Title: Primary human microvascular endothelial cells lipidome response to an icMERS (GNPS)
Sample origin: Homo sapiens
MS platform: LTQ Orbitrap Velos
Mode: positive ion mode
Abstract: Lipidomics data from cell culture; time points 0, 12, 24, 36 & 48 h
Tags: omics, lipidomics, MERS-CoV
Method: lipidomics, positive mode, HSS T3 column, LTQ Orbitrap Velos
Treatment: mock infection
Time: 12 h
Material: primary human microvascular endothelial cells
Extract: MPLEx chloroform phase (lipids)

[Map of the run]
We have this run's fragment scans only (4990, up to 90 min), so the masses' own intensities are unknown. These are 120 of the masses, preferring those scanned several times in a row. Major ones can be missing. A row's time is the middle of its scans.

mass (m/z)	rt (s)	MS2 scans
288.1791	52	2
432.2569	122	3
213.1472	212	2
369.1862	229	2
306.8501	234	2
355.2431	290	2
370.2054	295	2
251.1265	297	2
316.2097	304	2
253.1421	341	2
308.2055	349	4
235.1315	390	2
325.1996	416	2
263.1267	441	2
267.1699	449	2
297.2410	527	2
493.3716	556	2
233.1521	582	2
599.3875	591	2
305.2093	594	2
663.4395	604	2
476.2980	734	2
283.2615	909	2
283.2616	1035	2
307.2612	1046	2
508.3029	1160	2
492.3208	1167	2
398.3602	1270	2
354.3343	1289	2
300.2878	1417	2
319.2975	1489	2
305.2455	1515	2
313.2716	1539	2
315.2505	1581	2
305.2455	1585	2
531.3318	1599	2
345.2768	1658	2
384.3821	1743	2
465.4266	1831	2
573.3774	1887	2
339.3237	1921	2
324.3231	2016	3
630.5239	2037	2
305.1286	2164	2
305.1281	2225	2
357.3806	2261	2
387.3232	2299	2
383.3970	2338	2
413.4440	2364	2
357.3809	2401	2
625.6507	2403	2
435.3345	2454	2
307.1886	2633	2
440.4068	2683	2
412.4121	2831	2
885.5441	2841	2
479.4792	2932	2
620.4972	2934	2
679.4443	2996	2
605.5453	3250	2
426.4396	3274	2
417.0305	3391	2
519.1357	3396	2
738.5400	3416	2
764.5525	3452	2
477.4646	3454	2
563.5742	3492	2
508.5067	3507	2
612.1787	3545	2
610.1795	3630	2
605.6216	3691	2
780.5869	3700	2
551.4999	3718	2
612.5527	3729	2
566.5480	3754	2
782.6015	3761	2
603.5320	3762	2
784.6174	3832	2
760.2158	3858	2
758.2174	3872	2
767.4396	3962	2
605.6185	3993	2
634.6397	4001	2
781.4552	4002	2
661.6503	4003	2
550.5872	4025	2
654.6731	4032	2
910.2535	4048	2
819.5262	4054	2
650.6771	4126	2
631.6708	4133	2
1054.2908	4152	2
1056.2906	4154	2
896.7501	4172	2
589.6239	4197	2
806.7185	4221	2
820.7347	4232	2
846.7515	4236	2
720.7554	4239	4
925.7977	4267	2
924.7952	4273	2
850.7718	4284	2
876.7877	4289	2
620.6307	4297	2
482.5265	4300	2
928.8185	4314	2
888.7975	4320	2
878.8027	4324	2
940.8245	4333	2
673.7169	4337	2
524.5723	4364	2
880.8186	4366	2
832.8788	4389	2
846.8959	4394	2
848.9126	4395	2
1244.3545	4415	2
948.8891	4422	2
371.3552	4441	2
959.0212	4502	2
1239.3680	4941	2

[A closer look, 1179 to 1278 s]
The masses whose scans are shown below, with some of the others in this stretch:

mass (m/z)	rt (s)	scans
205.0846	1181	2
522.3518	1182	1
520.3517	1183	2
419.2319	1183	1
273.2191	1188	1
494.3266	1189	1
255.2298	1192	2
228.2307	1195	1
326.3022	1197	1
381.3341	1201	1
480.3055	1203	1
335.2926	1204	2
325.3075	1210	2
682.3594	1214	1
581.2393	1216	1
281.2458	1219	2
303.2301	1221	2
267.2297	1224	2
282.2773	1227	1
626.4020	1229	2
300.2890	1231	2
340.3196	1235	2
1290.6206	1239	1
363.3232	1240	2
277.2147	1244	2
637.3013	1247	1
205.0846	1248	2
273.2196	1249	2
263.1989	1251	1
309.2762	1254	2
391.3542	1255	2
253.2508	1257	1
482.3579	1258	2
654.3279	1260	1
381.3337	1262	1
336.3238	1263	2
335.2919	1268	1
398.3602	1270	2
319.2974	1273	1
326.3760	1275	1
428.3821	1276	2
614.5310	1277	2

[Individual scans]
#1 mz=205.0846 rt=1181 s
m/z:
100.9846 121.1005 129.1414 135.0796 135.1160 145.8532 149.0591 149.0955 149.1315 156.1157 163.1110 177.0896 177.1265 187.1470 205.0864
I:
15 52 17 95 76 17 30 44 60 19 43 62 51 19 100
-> Peaks explained: 177.0896 C11H13O2+, 135.0796 C9H11O+, 121.1005 C9H13+. Best ion formula, uncertain: C12H13O3+.

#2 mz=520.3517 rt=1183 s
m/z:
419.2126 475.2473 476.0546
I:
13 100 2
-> Best ion formula, uncertain: C30H51NO4P+. A better scan would help confirm this. Much of the strong signal is not assigned to this ion.

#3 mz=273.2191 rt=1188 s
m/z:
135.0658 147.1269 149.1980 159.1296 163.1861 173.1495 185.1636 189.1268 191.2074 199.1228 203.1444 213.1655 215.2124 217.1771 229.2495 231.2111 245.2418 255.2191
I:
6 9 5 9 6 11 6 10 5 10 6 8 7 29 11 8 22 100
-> Best ion formula, uncertain: C19H29O+. A better scan would help confirm this. Much of the strong signal is not assigned to this ion.

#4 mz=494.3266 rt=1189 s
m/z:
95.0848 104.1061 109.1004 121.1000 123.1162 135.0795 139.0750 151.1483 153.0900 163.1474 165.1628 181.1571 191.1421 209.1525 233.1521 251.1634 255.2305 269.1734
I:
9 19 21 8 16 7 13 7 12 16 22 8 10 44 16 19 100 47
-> Formula candidates: C28H48NO4S+ 0.86. Assuming C28H48NO4S+: assigned ions: 269.1734 C15H25O4+, 255.2305 C16H31O2+, 209.1525 C13H21O2+.

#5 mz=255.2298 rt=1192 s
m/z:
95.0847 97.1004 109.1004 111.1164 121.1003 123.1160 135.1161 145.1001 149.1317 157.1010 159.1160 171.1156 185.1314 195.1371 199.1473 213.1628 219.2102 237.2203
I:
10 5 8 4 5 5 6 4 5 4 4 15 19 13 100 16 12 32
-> Neutral losses: H2O to 237.2203, 2 H2O to 219.2102. By mass alone: 123.1160 C9H15+, 109.1004 C8H13+, 97.1004 C7H13+, 95.0847 C7H11+.

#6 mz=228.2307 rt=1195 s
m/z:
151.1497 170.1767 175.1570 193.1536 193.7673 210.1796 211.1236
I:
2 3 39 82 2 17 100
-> Best ion formula, uncertain: C14H30NO+. Much of the strong signal is not assigned to this ion.

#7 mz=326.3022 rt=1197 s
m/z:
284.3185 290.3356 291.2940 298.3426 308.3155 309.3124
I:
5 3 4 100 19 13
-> Best ion formula, uncertain: C20H40NO2+. Much of the strong signal is not assigned to this ion.

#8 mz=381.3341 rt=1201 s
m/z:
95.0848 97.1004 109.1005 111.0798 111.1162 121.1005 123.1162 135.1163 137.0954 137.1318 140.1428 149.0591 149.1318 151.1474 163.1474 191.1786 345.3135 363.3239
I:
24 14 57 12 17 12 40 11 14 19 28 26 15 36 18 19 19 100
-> Fragment formulas: 363.3239 C24H43O2+, 123.1162 C9H15+, 109.1005 C8H13+. Likely formula C24H44O3 ([M+H]+, ion C24H45O3+).

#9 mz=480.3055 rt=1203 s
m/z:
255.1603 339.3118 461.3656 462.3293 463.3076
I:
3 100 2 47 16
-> Best ion formula, uncertain: C23H47NO7P+. A better scan would help confirm this.

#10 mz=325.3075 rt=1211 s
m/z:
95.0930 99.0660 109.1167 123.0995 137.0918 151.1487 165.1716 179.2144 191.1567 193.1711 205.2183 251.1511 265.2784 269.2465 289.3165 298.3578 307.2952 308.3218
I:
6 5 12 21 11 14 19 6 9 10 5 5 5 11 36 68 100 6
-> The ion is C21H41O2+. A better scan would help confirm this.

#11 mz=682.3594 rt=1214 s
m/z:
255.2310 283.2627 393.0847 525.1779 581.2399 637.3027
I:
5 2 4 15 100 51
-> Formula candidates: C31H56NO15+ 0.63. Assuming C31H56NO15+: assigned product ions: 637.3027 C29H49O15+, 581.2399 C25H41O15+. Neutral losses: C2H7N to 637.3027.

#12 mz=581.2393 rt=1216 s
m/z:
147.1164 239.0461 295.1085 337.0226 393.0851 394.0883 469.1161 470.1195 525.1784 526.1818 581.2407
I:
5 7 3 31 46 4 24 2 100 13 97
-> Neutral losses: C4H8 to 525.1784. By mass alone: 147.1164 C11H15+.

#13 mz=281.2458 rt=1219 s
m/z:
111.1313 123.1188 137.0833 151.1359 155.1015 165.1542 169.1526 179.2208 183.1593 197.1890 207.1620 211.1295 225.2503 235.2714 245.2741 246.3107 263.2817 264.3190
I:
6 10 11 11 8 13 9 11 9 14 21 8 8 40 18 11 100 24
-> The ion is C18H33O2+. A better scan would help confirm this. Much of the strong signal is not assigned to this ion.

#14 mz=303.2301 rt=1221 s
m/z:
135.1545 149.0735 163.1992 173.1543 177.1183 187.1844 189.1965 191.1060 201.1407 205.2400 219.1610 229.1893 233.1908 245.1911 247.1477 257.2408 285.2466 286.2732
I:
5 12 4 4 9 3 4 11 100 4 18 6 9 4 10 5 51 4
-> The ion is C20H31O2+. A better scan would help confirm this. Much of the strong signal is not assigned to this ion.

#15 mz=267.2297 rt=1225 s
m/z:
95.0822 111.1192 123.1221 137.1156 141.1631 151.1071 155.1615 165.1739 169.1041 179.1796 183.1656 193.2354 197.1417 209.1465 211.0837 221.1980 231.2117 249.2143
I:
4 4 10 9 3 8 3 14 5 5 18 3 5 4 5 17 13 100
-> Likely formula C17H30O2 ([M+H]+, ion C17H31O2+). Much of the strong signal is not assigned to this ion.

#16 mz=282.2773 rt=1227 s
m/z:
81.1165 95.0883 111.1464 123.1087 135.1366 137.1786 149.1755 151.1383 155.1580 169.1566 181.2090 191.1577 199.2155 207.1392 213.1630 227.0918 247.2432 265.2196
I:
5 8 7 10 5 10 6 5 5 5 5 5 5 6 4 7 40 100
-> Best ion formula, uncertain: C18H36NO+. Much of the strong signal is not assigned to this ion.

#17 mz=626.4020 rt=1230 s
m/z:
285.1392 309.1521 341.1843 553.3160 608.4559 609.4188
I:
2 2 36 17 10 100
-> The ion is C37H56NO7+. A better scan would help confirm this. Much of the strong signal is not assigned to this ion.

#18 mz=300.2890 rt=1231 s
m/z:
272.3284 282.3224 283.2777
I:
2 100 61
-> Best ion formula, uncertain: C18H38NO2+. Much of the strong signal is not assigned to this ion.

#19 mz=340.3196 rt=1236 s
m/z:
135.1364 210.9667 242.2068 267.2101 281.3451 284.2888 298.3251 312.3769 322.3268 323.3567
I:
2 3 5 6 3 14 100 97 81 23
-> The ion is C21H42NO2+. A better scan would help confirm this.

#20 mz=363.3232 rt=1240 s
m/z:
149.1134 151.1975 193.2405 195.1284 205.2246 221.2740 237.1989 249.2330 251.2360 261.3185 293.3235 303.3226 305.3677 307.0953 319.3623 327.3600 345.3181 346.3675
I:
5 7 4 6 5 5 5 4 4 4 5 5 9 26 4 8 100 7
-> Best ion formula, uncertain: C24H43O2+. A better scan would help confirm this.

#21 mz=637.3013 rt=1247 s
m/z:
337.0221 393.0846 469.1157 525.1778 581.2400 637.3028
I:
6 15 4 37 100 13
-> Best ion formula, uncertain: C33H51O8P2+. This ion alone may not settle the call.

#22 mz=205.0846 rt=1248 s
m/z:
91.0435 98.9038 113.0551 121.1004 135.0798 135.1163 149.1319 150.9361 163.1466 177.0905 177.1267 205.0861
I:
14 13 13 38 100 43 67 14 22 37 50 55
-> Assigned product ions: 177.0905 C11H13O2+, 135.0798 C9H11O+, 121.1004 C9H13+. Best ion formula, uncertain: C12H13O3+.

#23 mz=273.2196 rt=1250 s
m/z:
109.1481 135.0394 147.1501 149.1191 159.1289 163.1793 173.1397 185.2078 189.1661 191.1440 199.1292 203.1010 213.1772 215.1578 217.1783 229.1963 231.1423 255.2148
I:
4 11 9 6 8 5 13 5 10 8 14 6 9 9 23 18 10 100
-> The ion is C19H29O+. A better scan would help confirm this. Much of the strong signal is not assigned to this ion.

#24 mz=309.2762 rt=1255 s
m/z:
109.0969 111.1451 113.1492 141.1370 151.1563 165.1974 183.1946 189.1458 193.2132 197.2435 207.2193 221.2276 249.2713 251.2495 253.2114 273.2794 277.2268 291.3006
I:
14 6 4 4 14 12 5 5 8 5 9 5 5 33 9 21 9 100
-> The ion is C20H37O2+. A better scan would help confirm this. Much of the strong signal is not assigned to this ion.

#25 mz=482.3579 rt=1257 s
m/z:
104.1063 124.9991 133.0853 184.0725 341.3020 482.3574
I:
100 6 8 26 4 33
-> Assigned product ions: 341.3020 C21H41O3+, 184.0725 C5H15NO4P+, 124.9991 C2H6O4P+, 104.1063 C5H14NO+. Likely the lipid LPC O-16:0 (C24H52NO6P, [M+H]+).

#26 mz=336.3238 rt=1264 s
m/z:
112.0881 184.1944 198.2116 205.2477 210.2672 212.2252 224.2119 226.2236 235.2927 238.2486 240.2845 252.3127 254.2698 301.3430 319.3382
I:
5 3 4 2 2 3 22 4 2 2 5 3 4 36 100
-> The ion is C22H42NO+. A better scan would help confirm this. Much of the strong signal is not assigned to this ion.

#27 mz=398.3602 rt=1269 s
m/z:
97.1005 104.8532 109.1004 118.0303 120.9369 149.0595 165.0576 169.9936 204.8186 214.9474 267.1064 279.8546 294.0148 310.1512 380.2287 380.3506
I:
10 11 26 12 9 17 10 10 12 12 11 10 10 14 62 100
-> The ion is C24H48NO3+.

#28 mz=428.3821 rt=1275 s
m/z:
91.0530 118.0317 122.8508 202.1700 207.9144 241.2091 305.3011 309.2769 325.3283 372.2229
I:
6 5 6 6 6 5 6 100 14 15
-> Formula candidates: C24H50N3O3+ 0.19.

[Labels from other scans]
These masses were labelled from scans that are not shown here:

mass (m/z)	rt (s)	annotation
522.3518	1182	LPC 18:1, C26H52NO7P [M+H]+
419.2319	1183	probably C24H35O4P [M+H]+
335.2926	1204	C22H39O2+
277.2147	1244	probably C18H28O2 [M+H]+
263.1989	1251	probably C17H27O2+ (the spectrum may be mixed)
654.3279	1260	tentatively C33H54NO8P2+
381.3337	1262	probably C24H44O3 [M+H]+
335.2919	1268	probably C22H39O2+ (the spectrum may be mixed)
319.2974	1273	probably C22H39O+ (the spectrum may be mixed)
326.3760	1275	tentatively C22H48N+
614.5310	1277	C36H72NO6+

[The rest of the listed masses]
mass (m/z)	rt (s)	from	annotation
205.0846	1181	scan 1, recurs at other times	tentatively C12H13O3+ (perhaps background, or a peak's tail)
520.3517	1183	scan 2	tentatively C30H51NO4P+ (the spectrum may be mixed)
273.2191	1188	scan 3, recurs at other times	tentatively C19H29O+ (the spectrum may be mixed) (perhaps background, or a peak's tail)
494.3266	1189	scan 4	unlabelled
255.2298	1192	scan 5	unlabelled
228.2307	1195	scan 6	tentatively C14H30NO+ (the spectrum may be mixed)
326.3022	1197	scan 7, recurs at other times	tentatively C20H40NO2+ (the spectrum may be mixed) (perhaps background, or a peak's tail)
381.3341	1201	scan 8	probably C24H44O3 [M+H]+
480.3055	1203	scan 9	tentatively C23H47NO7P+
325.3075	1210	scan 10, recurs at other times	probably C21H41O2+ (perhaps background, or a peak's tail)
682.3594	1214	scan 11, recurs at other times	unlabelled (perhaps background, or a peak's tail)
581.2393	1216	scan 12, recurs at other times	unlabelled (perhaps background, or a peak's tail)
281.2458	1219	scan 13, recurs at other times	probably C18H33O2+ (the spectrum may be mixed) (perhaps background, or a peak's tail)
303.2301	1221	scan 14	probably C20H31O2+ (the spectrum may be mixed)
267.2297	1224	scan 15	probably C17H30O2 [M+H]+ (the spectrum may be mixed)
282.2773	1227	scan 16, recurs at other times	tentatively C18H36NO+ (the spectrum may be mixed) (perhaps background, or a peak's tail)
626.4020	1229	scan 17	probably C37H56NO7+ (the spectrum may be mixed)
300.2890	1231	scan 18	tentatively C18H38NO2+ (the spectrum may be mixed)
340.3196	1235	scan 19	probably C21H42NO2+
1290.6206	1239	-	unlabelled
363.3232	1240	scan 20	tentatively C24H43O2+
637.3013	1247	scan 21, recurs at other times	tentatively C33H51O8P2+ (perhaps background, or a peak's tail)
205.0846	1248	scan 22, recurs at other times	tentatively C12H13O3+ (perhaps background, or a peak's tail)
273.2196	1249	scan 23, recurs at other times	probably C19H29O+ (the spectrum may be mixed) (perhaps background, or a peak's tail)
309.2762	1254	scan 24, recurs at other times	probably C20H37O2+ (the spectrum may be mixed) (perhaps background, or a peak's tail)
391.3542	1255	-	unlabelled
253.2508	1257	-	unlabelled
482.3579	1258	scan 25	likely LPC O-16:0, C24H52NO6P [M+H]+
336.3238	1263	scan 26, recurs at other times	probably C22H42NO+ (the spectrum may be mixed) (perhaps background, or a peak's tail)
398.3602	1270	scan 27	probably C24H48NO3+
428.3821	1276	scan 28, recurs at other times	unlabelled (perhaps background, or a peak's tail)